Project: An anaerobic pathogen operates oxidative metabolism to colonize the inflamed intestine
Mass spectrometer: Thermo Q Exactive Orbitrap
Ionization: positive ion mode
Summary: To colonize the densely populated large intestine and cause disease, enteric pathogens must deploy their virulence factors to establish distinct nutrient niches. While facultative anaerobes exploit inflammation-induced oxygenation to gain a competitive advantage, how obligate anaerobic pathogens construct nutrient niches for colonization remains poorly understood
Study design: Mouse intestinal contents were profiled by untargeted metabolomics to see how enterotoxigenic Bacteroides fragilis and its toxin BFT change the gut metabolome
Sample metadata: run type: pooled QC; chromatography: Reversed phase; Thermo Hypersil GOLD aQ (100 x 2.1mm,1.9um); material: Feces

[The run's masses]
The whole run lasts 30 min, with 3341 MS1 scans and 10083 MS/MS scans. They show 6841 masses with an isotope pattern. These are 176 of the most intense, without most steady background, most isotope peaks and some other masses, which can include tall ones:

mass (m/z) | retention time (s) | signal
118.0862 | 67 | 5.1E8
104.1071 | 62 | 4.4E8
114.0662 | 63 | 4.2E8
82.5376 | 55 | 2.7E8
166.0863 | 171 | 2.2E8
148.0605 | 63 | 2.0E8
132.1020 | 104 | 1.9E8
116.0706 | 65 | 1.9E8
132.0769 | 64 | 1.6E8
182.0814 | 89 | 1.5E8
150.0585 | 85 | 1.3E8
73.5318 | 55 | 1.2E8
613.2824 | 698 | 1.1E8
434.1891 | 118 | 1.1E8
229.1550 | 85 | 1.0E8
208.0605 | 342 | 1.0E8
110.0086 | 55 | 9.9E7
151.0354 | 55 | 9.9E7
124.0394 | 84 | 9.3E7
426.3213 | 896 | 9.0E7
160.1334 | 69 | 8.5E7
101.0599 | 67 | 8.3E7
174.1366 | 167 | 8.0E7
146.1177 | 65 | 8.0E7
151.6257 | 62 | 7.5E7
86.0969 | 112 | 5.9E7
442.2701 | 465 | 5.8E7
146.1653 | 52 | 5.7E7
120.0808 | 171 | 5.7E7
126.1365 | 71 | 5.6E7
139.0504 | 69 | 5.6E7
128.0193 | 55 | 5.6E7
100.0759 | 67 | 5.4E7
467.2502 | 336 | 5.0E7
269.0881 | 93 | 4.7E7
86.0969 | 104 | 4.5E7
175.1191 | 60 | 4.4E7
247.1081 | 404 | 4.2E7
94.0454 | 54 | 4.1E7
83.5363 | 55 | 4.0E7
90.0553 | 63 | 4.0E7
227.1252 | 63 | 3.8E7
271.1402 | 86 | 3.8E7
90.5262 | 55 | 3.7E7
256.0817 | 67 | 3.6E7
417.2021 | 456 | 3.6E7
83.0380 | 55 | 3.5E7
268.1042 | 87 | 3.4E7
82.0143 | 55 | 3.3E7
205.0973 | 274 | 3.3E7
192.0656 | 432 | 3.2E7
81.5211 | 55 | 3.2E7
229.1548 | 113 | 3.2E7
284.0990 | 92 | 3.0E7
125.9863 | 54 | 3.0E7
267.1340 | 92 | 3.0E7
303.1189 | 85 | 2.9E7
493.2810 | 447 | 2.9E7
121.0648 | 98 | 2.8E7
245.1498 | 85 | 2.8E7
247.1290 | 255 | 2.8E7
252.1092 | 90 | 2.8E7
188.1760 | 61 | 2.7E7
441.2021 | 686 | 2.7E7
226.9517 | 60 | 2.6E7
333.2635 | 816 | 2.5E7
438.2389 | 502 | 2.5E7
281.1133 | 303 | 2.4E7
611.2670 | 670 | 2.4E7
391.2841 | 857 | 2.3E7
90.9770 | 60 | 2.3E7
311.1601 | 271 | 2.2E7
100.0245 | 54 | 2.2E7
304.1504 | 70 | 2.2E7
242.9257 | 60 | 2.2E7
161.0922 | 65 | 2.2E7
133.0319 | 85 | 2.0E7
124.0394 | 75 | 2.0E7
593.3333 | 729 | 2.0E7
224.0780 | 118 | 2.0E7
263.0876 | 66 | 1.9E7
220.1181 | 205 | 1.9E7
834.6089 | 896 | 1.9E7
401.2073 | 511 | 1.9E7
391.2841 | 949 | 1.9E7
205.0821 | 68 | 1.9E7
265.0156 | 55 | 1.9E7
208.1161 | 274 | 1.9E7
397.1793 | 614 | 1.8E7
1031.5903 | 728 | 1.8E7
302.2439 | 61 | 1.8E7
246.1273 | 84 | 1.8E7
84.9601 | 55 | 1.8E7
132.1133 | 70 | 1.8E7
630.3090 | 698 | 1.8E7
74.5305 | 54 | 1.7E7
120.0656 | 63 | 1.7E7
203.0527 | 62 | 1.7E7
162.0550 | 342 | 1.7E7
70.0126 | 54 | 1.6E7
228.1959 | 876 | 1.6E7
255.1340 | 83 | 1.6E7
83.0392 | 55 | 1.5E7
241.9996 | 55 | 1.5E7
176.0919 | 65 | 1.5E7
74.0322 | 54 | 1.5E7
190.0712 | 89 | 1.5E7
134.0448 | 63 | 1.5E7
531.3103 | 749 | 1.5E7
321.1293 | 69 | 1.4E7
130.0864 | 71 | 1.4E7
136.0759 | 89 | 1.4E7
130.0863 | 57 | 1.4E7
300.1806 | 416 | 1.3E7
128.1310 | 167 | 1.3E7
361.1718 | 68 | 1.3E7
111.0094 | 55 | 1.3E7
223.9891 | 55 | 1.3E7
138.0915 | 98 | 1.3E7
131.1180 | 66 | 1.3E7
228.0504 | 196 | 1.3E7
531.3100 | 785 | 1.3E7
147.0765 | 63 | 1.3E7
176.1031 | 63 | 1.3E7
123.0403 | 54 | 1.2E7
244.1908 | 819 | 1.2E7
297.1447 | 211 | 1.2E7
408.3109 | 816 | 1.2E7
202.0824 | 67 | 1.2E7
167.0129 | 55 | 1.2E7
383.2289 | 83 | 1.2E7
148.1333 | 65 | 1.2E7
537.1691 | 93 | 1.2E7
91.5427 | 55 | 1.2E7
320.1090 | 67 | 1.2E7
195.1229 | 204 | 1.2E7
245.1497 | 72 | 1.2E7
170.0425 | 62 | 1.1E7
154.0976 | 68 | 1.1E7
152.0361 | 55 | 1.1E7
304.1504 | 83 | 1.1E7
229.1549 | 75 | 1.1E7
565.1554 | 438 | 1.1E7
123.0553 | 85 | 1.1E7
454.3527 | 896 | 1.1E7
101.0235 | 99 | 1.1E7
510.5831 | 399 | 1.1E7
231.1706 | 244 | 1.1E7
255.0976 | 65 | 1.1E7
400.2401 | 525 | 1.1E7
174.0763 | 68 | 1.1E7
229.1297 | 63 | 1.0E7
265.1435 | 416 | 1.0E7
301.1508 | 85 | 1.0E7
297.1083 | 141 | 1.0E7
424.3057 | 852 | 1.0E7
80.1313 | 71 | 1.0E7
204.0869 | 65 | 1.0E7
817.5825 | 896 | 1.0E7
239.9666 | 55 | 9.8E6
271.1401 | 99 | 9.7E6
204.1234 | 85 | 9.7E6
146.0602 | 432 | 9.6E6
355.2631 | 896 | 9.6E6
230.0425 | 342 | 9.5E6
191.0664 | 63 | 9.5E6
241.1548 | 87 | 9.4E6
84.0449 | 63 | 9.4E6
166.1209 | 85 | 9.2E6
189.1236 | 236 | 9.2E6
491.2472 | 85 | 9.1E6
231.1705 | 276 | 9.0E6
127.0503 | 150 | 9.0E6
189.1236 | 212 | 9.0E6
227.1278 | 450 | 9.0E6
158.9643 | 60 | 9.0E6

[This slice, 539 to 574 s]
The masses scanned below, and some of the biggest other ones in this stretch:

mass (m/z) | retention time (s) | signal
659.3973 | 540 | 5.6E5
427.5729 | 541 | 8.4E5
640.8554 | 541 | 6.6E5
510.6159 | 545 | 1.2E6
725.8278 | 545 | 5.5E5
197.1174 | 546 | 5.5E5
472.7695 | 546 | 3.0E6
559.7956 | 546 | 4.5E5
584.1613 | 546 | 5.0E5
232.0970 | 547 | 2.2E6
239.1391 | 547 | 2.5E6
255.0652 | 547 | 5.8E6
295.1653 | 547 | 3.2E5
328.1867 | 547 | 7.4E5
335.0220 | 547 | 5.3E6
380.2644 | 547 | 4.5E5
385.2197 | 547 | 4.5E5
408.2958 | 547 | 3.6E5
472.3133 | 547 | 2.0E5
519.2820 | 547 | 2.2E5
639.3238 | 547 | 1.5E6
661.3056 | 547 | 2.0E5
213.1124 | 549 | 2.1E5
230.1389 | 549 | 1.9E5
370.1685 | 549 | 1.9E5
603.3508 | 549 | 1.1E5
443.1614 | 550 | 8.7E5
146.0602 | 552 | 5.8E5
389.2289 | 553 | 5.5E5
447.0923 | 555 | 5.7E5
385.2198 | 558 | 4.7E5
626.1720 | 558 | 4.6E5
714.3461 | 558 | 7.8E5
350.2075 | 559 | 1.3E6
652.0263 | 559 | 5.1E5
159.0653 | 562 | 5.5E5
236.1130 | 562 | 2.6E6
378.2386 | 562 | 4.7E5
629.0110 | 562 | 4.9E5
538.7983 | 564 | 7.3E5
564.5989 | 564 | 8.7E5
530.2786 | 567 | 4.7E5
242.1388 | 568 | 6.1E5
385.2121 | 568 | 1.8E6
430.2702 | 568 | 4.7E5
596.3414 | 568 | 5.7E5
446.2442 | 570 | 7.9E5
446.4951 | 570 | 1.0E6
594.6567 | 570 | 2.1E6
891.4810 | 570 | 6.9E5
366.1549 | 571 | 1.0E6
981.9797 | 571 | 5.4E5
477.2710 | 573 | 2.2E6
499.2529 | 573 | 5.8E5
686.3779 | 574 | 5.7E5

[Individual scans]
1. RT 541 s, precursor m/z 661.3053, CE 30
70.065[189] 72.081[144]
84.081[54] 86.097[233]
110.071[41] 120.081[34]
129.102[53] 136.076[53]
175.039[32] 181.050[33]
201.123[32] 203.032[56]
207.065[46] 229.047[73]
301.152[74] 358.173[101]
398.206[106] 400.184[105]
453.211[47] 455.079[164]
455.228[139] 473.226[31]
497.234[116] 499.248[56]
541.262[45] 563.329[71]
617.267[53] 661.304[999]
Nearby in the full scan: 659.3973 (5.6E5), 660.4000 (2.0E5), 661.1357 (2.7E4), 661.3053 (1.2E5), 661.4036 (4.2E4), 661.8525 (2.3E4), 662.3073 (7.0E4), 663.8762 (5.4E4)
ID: C30H46N4NaO11+; most likely C30H46N4O11 as [M+Na]+. No structure assigned. This scan alone may not settle the call.
Candidates for C30H46N4O11 [M+Na]+, with the chance of each:
  CC(C)CC(NC(=O)C(NCC(=O)C(O)C(O)C(O)CO)C(C)O)C(=O)NC(Cc1ccccc1)C(=O)N1CCCC1C(=O)O (in silico) 0.08
  CC(C)CC(NC(=O)C1CCCN1C(=O)C(NCC(=O)C(O)C(O)C(O)CO)C(C)O)C(=O)NC(Cc1ccccc1)C(=O)O (in silico) 0.06
  something else 0.86
Assigned peaks:
  m/z 70.065 C4H8N+
  m/z 72.081 C4H10N+
  m/z 84.081 C5H10N+
  m/z 86.097 C5H12N+
  m/z 110.071 C5H8N3+
  m/z 120.081 C8H10N+
  m/z 129.102 C6H13N2O+
  m/z 136.076 C8H10NO+
  m/z 175.039 C10H7O3+
  m/z 201.123 C9H17N2O3+
  m/z 229.047 C11H10NaO4+
  m/z 301.152 C15H22N2NaO3+
  m/z 358.173 C17H25N3NaO4+
  m/z 398.206 C20H29N3NaO4+
  m/z 400.184 C19H27N3NaO5+
  m/z 497.234 C21H36N3NaO9+•
  m/z 541.262 C25H42NaO11+
  m/z 617.267 C29H42N2NaO11+ (loss of CH4N2)
  m/z 661.304 C30H46N4NaO11+ (precursor)

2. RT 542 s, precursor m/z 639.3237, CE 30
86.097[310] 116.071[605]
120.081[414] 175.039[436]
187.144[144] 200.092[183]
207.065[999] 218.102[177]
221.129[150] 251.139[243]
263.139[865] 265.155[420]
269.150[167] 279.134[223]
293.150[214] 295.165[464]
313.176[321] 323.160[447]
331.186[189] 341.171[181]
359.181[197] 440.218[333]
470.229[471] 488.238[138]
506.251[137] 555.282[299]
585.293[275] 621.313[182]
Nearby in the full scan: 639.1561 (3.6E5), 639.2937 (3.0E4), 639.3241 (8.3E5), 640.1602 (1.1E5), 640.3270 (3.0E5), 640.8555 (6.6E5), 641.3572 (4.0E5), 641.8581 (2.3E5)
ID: Appears at about the same time as scan 1, and the two masses fit one molecule, C30H46N4O11, as [M+Na]+ there and [M+H]+ here. So this ion is probably C30H47N4O11+.
Candidates for C30H46N4O11 [M+H]+, with the chance of each:
  CC(C)CC(NC(=O)C(NCC(=O)C(O)C(O)C(O)CO)C(C)O)C(=O)NC(Cc1ccccc1)C(=O)N1CCCC1C(=O)O (in silico) 0.18
  something else 0.82
Assigned peaks:
  m/z 86.097 C5H12N+
  m/z 116.071 C5H10NO2+
  m/z 120.081 C8H10N+
  m/z 175.039 C10H7O3+
  m/z 187.144 C9H19N2O2+
  m/z 200.092 C9H14NO4+
  m/z 207.065 C11H11O4+
  m/z 218.102 C9H16NO5+
  m/z 221.129 C12H17N2O2+
  m/z 251.139 C13H19N2O3+
  m/z 263.139 C14H19N2O3+
  m/z 265.155 C14H21N2O3+
  m/z 269.150 C13H21N2O4+
  m/z 279.134 C14H19N2O4+
  m/z 293.150 C15H21N2O4+
  m/z 295.165 C15H23N2O4+
  m/z 313.176 C15H25N2O5+
  m/z 323.160 C16H23N2O5+
  m/z 331.186 C15H27N2O6+
  m/z 341.171 C16H25N2O6+
  m/z 359.181 C16H27N2O7+
  m/z 470.229 C27H34O7+•
  m/z 488.238 C25H34N3O7+
  m/z 585.293 C30H41N4O8+ (loss of 3 H2O)
  m/z 621.313 C30H45N4O10+ (loss of H2O)

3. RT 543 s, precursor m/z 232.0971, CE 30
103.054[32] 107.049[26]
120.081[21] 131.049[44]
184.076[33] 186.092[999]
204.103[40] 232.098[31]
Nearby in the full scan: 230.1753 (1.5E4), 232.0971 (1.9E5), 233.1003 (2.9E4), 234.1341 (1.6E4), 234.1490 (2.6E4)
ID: Composition C13H14NO3+; not identified further. Likely class: Carboxylic acids and derivatives.
Candidates for C13H13NO3 [M+H]+, with the chance of each:
  2-(furan-2-ylamino)-3-phenylpropanoic acid, O=C(O)C(Cc1ccccc1)Nc1ccco1 0.08
  O=C(O)C(Cc1ccccc1)N1CC=CC1=O (in silico) 0.04
  something else 0.88
Assigned peaks:
  m/z 131.049 C9H7O+
  m/z 186.092 C12H12NO+ (loss of CH2O2)
  m/z 232.098 C13H14NO3+ (precursor)

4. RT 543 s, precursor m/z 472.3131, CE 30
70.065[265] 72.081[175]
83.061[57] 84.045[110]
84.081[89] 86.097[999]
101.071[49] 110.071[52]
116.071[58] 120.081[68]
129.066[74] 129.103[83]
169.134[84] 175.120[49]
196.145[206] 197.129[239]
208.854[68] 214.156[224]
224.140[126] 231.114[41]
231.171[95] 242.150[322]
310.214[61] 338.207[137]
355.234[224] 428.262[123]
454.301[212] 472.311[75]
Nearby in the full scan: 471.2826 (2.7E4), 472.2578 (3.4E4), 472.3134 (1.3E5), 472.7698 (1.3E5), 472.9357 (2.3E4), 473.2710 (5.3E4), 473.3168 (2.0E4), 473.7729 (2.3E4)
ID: C22H42N5O6+; most likely C22H41N5O6 as [M+H]+. No structure assigned.
Assigned peaks:
  m/z 70.065 C4H8N+
  m/z 72.081 C4H10N+
  m/z 83.061 C4H7N2+
  m/z 84.045 C4H6NO+
  m/z 84.081 C5H10N+
  m/z 86.097 C5H12N+
  m/z 101.071 C4H9N2O+
  m/z 110.071 C5H8N3+
  m/z 116.071 C5H10NO2+
  m/z 120.081 C8H10N+
  m/z 129.066 C5H9N2O2+
  m/z 129.103 C6H13N2O+
  m/z 169.134 C9H17N2O+
  m/z 175.120 C6H15N4O2+
  m/z 196.145 C10H18N3O+
  m/z 197.129 C10H17N2O2+
  m/z 214.156 C10H20N3O2+
  m/z 224.140 C11H18N3O2+
  m/z 231.171 C11H23N2O3+
  m/z 242.150 C11H20N3O3+
  m/z 338.207 C17H28N3O4+
  m/z 355.234 C17H31N4O4+
  m/z 428.262 C20H36N4O6+•
  m/z 472.311 C22H42N5O6+ (precursor)

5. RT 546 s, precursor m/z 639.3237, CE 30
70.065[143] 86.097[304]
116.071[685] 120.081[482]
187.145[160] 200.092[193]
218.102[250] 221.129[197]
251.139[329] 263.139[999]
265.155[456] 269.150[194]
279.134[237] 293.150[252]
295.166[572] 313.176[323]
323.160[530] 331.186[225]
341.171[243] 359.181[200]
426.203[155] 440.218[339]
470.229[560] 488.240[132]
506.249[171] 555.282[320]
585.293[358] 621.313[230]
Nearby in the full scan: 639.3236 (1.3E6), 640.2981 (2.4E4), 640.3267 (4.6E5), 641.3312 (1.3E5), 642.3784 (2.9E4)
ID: Appears at about the same time as scan 1, and together they fit one molecule, C30H46N4O11, as [M+Na]+ there and [M+H]+ here. That would make the ion C30H47N4O11+.
Candidates for C30H46N4O11 [M+H]+, with the chance of each:
  CC(C)CC(NC(=O)C(NCC(=O)C(O)C(O)C(O)CO)C(C)O)C(=O)NC(Cc1ccccc1)C(=O)N1CCCC1C(=O)O (in silico) 0.18
  something else 0.82
Assigned peaks:
  m/z 70.065 C4H8N+
  m/z 86.097 C5H12N+
  m/z 116.071 C5H10NO2+
  m/z 120.081 C8H10N+
  m/z 187.145 C9H19N2O2+
  m/z 200.092 C9H14NO4+
  m/z 218.102 C9H16NO5+
  m/z 221.129 C12H17N2O2+
  m/z 251.139 C13H19N2O3+
  m/z 263.139 C14H19N2O3+
  m/z 265.155 C14H21N2O3+
  m/z 269.150 C13H21N2O4+
  m/z 279.134 C14H19N2O4+
  m/z 293.150 C15H21N2O4+
  m/z 295.166 C15H23N2O4+
  m/z 313.176 C15H25N2O5+
  m/z 323.160 C16H23N2O5+
  m/z 331.186 C15H27N2O6+
  m/z 341.171 C16H25N2O6+
  m/z 359.181 C16H27N2O7+
  m/z 426.203 C25H30O6+•
  m/z 488.240 C25H34N3O7+
  m/z 506.249 C25H36N3O8+
  m/z 585.293 C30H41N4O8+ (loss of 3 H2O)
  m/z 621.313 C30H45N4O10+ (loss of H2O)

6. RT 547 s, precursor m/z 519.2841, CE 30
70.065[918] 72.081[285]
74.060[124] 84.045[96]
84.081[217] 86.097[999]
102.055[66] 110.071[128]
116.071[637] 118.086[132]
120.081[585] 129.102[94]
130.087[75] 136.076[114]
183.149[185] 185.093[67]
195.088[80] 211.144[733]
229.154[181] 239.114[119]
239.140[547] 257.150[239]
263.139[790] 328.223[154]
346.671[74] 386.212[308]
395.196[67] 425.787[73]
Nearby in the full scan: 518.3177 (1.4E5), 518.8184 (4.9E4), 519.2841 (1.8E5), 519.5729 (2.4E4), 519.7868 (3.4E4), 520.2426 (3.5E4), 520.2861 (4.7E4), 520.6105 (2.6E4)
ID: C26H39N4O7+; most likely C26H38N4O7 as [M+H]+. No structure assigned.
Assigned peaks:
  m/z 70.065 C4H8N+
  m/z 72.081 C4H10N+
  m/z 74.060 C3H8NO+
  m/z 84.045 C4H6NO+
  m/z 84.081 C5H10N+
  m/z 86.097 C5H12N+
  m/z 102.055 C4H8NO2+
  m/z 110.071 C5H8N3+
  m/z 116.071 C5H10NO2+
  m/z 118.086 C5H12NO2+
  m/z 120.081 C8H10N+
  m/z 129.102 C6H13N2O+
  m/z 130.087 C6H12NO2+
  m/z 136.076 C8H10NO+
  m/z 183.149 C10H19N2O+
  m/z 185.093 C8H13N2O3+
  m/z 195.088 C8H11N4O2+
  m/z 211.144 C11H19N2O2+
  m/z 239.140 C12H19N2O3+
  m/z 257.150 C12H21N2O4+
  m/z 263.139 C14H19N2O3+
  m/z 328.223 C16H30N3O4+
  m/z 395.196 C23H27N2O4+

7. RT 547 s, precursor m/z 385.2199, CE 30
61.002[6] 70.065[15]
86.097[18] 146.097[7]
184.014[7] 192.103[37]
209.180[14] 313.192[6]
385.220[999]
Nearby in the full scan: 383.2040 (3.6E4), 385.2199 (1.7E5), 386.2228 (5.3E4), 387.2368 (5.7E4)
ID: By mass alone: 86.097 C5H12N+, 70.065 C4H8N+. Commonly read as 86.097 (leucine or isoleucine immonium), 70.065 (proline immonium), though other structures fit.

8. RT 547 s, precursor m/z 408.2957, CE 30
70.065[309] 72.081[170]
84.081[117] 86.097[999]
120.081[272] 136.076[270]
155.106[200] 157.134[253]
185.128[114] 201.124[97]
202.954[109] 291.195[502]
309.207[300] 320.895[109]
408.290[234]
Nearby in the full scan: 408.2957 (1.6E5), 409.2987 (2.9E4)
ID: Precursor ion composition C20H42NO7+; no structure assigned.
Assigned peaks:
  m/z 155.106 C9H15O2+
  m/z 291.195 C18H27O3+
  m/z 309.207 C18H29O4+

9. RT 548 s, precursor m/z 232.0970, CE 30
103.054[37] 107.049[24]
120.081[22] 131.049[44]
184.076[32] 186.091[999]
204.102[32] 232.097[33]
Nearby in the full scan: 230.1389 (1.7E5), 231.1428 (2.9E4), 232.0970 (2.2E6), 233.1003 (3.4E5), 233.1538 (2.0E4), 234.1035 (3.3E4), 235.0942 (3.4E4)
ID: Composition C13H14NO3+; not identified further.
Assigned peaks:
  m/z 131.049 C9H7O+
  m/z 186.091 C12H12NO+ (loss of CH2O2)
  m/z 232.097 C13H14NO3+ (precursor)

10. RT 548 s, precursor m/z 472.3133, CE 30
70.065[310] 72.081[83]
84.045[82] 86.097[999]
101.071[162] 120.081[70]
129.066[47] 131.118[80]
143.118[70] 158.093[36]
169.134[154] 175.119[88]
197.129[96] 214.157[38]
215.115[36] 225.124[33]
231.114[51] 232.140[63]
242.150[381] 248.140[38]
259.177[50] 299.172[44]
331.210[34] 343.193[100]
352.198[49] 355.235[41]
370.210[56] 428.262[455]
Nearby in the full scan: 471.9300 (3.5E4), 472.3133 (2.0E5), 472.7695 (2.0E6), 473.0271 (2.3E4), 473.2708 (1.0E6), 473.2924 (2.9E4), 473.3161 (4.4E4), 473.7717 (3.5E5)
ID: C22H42N5O6+; most likely C22H41N5O6 as [M+H]+. No structure assigned.
Assigned peaks:
  m/z 70.065 C4H8N+
  m/z 72.081 C4H10N+
  m/z 84.045 C4H6NO+
  m/z 86.097 C5H12N+
  m/z 101.071 C4H9N2O+
  m/z 120.081 C8H10N+
  m/z 129.066 C5H9N2O2+
  m/z 131.118 C6H15N2O+
  m/z 143.118 C7H15N2O+
  m/z 169.134 C9H17N2O+
  m/z 175.119 C6H15N4O2+
  m/z 197.129 C10H17N2O2+
  m/z 231.114 C13H15N2O2+
  m/z 232.140 C8H18N5O3+
  m/z 242.150 C11H20N3O3+
  m/z 259.177 C11H23N4O3+
  m/z 299.172 C13H23N4O4+
  m/z 355.235 C17H31N4O4+
  m/z 428.262 C20H36N4O6+•

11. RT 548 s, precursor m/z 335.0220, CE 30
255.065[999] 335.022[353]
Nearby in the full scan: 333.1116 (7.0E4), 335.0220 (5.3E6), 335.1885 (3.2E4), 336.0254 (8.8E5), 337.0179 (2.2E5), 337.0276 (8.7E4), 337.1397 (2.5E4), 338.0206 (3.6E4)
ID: C15H11O7S+; most likely C15H10O7S as [M+H]+. No structure assigned.
Candidates for C15H10O7S [M+H]+, with the chance of each:
  Daidzein 4'-sulfate, O=c1c(-c2ccc(OS(=O)(=O)O)cc2)coc2cc(O)ccc12 0.19
  [3-(4-hydroxyphenyl)-4-oxochromen-7-yl] hydrogen sulfate, O=c1c(-c2ccc(O)cc2)coc2cc(OS(=O)(=O)O)ccc12 0.06
  something else 0.75
Assigned peaks:
  m/z 255.065 C15H11O4+ (loss of SO3)
  m/z 335.022 C15H11O7S+ (precursor)

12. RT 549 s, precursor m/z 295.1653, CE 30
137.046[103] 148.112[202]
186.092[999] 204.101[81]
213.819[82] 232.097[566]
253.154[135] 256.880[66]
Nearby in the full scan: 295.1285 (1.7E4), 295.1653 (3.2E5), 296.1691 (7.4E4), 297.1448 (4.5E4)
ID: Best ion formula, uncertain: C15H23N2O4+.
Assigned peaks:
  m/z 148.112 C10H14N+
  m/z 186.092 C12H12NO+
  m/z 204.101 C12H14NO2+ (loss of C3H9NO2)
  m/z 232.097 C13H14NO3+
  m/z 253.154 C13H21N2O3+ (loss of C2H2O)

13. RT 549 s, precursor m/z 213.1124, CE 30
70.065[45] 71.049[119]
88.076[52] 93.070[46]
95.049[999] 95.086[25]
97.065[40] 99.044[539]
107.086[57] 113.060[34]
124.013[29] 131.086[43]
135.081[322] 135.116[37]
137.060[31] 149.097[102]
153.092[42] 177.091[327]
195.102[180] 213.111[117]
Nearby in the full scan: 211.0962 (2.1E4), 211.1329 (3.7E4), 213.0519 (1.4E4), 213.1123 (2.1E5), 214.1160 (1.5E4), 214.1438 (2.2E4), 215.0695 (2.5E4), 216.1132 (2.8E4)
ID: Composition C11H17O4+; not identified further.
Assigned peaks:
  m/z 71.049 C4H7O+
  m/z 93.070 C7H9+
  m/z 95.049 C6H7O+
  m/z 97.065 C6H9O+
  m/z 99.044 C5H7O2+
  m/z 107.086 C8H11+
  m/z 131.086 C10H11+
  m/z 135.081 C9H11O+ (loss of C2H6O3)
  m/z 149.097 C10H13O+ (loss of CH2O2 + H2O)
  m/z 153.092 C9H13O2+ (loss of C2H4O2)
  m/z 177.091 C11H13O2+ (loss of 2 H2O)
  m/z 195.102 C11H15O3+ (loss of H2O)
  m/z 213.111 C11H17O4+ (precursor)

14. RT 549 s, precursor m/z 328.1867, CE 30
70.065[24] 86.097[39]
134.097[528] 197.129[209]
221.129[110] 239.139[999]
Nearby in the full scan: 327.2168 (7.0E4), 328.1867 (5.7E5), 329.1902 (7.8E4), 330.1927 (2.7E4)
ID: Level 4: C15H25N3O5 | [M+H]+.
Assigned peaks:
  m/z 134.097 C9H12N+
  m/z 197.129 C10H17N2O2+
  m/z 221.129 C12H17N2O2+
  m/z 239.139 C12H19N2O3+ (loss of C3H7NO2)

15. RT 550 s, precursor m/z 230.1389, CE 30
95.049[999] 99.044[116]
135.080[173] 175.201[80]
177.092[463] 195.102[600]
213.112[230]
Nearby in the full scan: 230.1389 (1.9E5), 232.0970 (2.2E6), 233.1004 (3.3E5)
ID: C11H20NO4+; most likely C11H16O4 as [M+NH4]+. No structure assigned.
Assigned peaks:
  m/z 95.049 C6H7O+
  m/z 99.044 C5H7O2+
  m/z 135.080 C9H11O+
  m/z 177.092 C11H13O2+ (loss of 2 H2O + NH3)
  m/z 195.102 C11H15O3+ (loss of H2O + NH3)
  m/z 213.112 C11H17O4+ (loss of NH3)

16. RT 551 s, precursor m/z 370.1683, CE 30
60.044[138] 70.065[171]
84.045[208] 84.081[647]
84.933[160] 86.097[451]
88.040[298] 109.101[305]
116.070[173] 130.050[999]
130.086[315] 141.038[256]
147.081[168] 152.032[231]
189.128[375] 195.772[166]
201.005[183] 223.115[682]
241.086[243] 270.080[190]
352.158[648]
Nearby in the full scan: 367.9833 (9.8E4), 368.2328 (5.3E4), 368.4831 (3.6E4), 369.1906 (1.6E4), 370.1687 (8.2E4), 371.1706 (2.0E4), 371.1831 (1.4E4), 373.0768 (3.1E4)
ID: Ranked ion formulas (unconfirmed): C18H28NO5S+ 0.90. Top candidate: [M+H]+ of C18H27NO5S. Under C18H28NO5S+: peaks explained: 352.158 C18H26NO4S+, 270.080 C12H16NO4S+, 241.086 C15H13O3+, 223.115 C13H19OS+, 189.128 C13H17O+, 147.081 C10H11O+, 130.086 C6H12NO2+, 130.050 C5H8NO3+, 116.070 C5H10NO2+, 109.101 C8H13+, 88.040 C3H6NO2+, 86.097 C5H12N+, 84.081 C5H10N+, 84.045 C4H6NO+, 70.065 C4H8N+, 60.044 C2H6NO+. Mass differences fit H2O to 352.158.

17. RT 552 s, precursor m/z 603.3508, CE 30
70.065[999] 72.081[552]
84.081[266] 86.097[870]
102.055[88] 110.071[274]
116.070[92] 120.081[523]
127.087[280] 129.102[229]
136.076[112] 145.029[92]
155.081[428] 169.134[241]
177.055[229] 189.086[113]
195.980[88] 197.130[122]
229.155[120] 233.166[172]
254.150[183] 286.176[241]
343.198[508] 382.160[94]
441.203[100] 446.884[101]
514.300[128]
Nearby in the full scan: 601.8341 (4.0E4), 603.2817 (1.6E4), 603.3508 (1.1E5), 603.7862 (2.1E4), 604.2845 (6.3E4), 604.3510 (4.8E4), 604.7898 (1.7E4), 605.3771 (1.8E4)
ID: Ranked ion formulas (unconfirmed): C30H47N6O7+ 0.17. By mass alone: 169.134 C9H17N2O+, 155.081 C7H11N2O2+, 136.076 C8H10NO+, 129.102 C6H13N2O+, 127.087 C6H11N2O+, 120.081 C8H10N+, 110.071 C5H8N3+, 102.055 C4H8NO2+, 86.097 C5H12N+, 84.081 C5H10N+, 72.081 C4H10N+, 70.065 C4H8N+. Commonly read as 120.081 (phenylalanine immonium), 110.071 (histidine immonium), 86.097 (leucine or isoleucine immonium), though other structures fit.

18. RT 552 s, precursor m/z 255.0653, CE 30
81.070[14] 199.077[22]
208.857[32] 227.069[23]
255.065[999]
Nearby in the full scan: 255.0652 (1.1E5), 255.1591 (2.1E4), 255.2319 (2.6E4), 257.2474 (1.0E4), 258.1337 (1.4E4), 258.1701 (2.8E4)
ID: Elutes with scan 11, whose fragments include this mass, so it may be a piece formed before the scan. Going by this scan only: Composition C15H11O4+; not identified further.

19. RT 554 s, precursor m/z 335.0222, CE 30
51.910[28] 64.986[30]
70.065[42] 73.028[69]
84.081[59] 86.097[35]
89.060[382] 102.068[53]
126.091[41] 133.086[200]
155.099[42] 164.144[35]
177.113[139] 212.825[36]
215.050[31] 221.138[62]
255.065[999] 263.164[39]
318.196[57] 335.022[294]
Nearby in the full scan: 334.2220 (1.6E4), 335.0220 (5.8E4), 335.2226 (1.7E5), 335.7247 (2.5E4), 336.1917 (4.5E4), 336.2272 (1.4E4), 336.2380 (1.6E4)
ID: C15H11O7S+; most likely C15H10O7S as [M+H]+. No structure assigned. This scan alone may not settle the call. The spectrum may be mixed.
Candidates for C15H10O7S [M+H]+, with the chance of each:
  Daidzein 4'-sulfate, O=c1c(-c2ccc(OS(=O)(=O)O)cc2)coc2cc(O)ccc12 0.17
  [3-(4-hydroxyphenyl)-4-oxochromen-7-yl] hydrogen sulfate, O=c1c(-c2ccc(O)cc2)coc2cc(OS(=O)(=O)O)ccc12 0.06
  something else 0.77
Assigned peaks:
  m/z 73.028 C3H5O2+
  m/z 255.065 C15H11O4+ (loss of SO3)
  m/z 335.022 C15H11O7S+ (precursor)

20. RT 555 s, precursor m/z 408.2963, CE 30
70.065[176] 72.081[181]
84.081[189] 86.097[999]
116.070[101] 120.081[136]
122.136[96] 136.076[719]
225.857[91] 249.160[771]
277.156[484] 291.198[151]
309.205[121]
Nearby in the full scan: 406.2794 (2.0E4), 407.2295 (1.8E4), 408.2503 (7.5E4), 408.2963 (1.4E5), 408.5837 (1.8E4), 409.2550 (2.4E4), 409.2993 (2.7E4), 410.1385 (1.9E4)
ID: By mass alone: 136.076 C8H10NO+, 120.081 C8H10N+, 116.070 C5H10NO2+, 86.097 C5H12N+, 84.081 C5H10N+, 72.081 C4H10N+, 70.065 C4H8N+. Commonly read as 136.076 (tyrosine immonium), 86.097 (leucine or isoleucine immonium), 84.081 (lysine or pipecolate immonium), though other structures fit.

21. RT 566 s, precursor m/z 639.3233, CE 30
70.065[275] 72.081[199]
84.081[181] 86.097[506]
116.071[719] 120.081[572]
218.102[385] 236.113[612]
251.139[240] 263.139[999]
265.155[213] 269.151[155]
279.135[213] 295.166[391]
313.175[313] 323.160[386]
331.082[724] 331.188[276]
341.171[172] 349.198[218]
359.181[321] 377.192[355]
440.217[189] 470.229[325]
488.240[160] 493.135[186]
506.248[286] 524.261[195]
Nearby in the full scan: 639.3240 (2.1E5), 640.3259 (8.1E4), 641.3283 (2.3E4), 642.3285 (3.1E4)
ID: This mass peaks at the same time as that of scan 1, and together they fit one molecule, C30H46N4O11, as [M+Na]+ there and [M+H]+ here. The ion is then C30H47N4O11+.
Candidates for C30H46N4O11 [M+H]+, with the chance of each:
  CCC(C)C(NC(=O)C(NCC(=O)C(O)C(O)C(O)CO)C(C)O)C(=O)NC(Cc1ccccc1)C(=O)N1CCCC1C(=O)O (in silico) 0.18
  something else 0.82
Assigned peaks:
  m/z 70.065 C4H8N+
  m/z 72.081 C4H10N+
  m/z 84.081 C5H10N+
  m/z 86.097 C5H12N+
  m/z 116.071 C5H10NO2+
  m/z 120.081 C8H10N+
  m/z 218.102 C9H16NO5+
  m/z 236.113 C9H18NO6+
  m/z 251.139 C13H19N2O3+
  m/z 263.139 C14H19N2O3+
  m/z 265.155 C14H21N2O3+
  m/z 269.151 C13H21N2O4+
  m/z 279.135 C14H19N2O4+
  m/z 295.166 C15H23N2O4+
  m/z 313.175 C15H25N2O5+
  m/z 323.160 C16H23N2O5+
  m/z 331.082 C17H15O7+
  m/z 331.188 C15H27N2O6+
  m/z 341.171 C16H25N2O6+
  m/z 349.198 C15H29N2O7+
  m/z 359.181 C16H27N2O7+
  m/z 377.192 C16H29N2O8+
  m/z 440.217 C21H32N2O8+•
  m/z 470.229 C27H34O7+•
  m/z 488.240 C25H34N3O7+
  m/z 506.248 C22H38N2O11+•
  m/z 524.261 C25H38N3O9+

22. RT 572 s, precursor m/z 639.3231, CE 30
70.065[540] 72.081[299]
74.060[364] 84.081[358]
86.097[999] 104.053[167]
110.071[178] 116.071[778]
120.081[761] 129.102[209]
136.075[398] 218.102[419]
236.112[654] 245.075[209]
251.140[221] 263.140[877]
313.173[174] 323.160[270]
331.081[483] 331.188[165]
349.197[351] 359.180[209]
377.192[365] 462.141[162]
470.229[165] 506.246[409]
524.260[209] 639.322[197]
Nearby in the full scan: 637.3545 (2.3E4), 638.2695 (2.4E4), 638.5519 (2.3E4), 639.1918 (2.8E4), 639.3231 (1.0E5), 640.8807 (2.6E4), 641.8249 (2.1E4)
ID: This mass peaks at the same time as that of scan 1, and the two masses fit one molecule, C30H46N4O11, as [M+Na]+ there and [M+H]+ here. That would make the ion C30H47N4O11+.
Candidates for C30H46N4O11 [M+H]+, with the chance of each:
  CCC(C)C(NC(=O)C(NCC(=O)C(O)C(O)C(O)CO)C(C)O)C(=O)NC(Cc1ccccc1)C(=O)N1CCCC1C(=O)O (in silico) 0.08
  CC(C)CC(NC(=O)C(NCC(=O)C(O)C(O)C(O)CO)C(C)O)C(=O)NC(Cc1ccccc1)C(=O)N1CCCC1C(=O)O (in silico) 0.06
  something else 0.86
Assigned peaks:
  m/z 70.065 C4H8N+
  m/z 72.081 C4H10N+
  m/z 74.060 C3H8NO+
  m/z 84.081 C5H10N+
  m/z 86.097 C5H12N+
  m/z 110.071 C5H8N3+
  m/z 116.071 C5H10NO2+
  m/z 120.081 C8H10N+
  m/z 129.102 C6H13N2O+
  m/z 136.075 C8H10NO+
  m/z 218.102 C9H16NO5+
  m/z 236.112 C9H18NO6+
  m/z 251.140 C13H19N2O3+
  m/z 263.140 C14H19N2O3+
  m/z 323.160 C16H23N2O5+
  m/z 331.081 C17H15O7+
  m/z 331.188 C18H25N3O3+•
  m/z 377.192 C16H29N2O8+
  m/z 470.229 C27H34O7+•
  m/z 506.246 C22H38N2O11+•
  m/z 524.260 C25H38N3O9+
  m/z 639.322 C30H47N4O11+ (precursor)

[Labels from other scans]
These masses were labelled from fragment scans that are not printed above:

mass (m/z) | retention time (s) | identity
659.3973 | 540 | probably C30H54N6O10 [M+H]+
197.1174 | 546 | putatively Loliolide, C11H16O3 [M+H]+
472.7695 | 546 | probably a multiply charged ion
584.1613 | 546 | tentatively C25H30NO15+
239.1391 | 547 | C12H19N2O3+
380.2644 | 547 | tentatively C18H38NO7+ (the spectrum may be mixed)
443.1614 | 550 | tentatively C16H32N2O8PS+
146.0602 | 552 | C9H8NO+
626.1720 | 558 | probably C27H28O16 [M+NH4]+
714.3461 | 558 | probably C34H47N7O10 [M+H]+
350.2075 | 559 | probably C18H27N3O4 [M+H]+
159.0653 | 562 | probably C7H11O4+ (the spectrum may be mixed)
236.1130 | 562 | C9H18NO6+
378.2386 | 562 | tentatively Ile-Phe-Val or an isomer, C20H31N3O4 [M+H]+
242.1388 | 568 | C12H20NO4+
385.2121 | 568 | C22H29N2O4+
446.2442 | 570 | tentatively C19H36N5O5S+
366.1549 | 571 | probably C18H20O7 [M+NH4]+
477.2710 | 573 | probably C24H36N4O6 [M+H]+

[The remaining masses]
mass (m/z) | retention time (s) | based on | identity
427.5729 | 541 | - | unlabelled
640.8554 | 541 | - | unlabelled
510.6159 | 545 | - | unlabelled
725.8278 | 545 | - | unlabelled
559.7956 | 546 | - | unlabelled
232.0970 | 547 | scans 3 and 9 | C13H14NO3+
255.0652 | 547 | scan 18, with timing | C15H11O4+, probably an in-source fragment of the molecule that gives 335.0220 (C15H10O7S)
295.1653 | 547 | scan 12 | tentatively C15H23N2O4+
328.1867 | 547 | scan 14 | probably C15H25N3O5 [M+H]+
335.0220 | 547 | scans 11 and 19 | probably C15H10O7S [M+H]+
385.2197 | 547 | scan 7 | unlabelled
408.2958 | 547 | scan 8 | C20H42NO7+
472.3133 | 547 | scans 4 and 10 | probably C22H41N5O6 [M+H]+
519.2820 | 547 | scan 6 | probably C26H38N4O7 [M+H]+
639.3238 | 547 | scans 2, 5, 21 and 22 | probably C30H46N4O11 [M+H]+
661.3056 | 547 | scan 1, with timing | probably [M+Na]+ of the molecule that gives 639.3238 (C30H46N4O11)
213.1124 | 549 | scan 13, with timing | probably [M+H]+ of the molecule that gives 230.1389 (C11H16O4)
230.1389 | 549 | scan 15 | probably C11H16O4 [M+NH4]+
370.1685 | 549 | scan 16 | unlabelled
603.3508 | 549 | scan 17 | unlabelled
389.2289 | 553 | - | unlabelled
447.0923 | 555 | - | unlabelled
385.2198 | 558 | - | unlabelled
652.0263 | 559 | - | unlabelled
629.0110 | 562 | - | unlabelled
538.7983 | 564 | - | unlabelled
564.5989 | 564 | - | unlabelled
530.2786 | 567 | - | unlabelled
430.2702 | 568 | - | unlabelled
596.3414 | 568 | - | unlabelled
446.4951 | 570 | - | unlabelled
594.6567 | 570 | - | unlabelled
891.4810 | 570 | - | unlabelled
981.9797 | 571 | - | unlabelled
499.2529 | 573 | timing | probably [M+Na]+ of the molecule that gives 477.2710 (C24H36N4O6)
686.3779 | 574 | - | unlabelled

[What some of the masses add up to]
- At 547 s, 2 masses probably come from one molecule, C15H10O7S: 335.0220 [M+H]+ and 255.0652 fragment.
- At 547 s, 2 masses probably come from one molecule, C30H46N4O11: 639.3238 [M+H]+ and 661.3056 [M+Na]+.
- At 549 s, 2 masses probably come from one molecule, C11H16O4: 230.1389 [M+NH4]+ and 213.1124 [M+H]+.
- At 573 s, 2 masses probably come from one molecule, C24H36N4O6: 477.2710 [M+H]+ and 499.2529 [M+Na]+.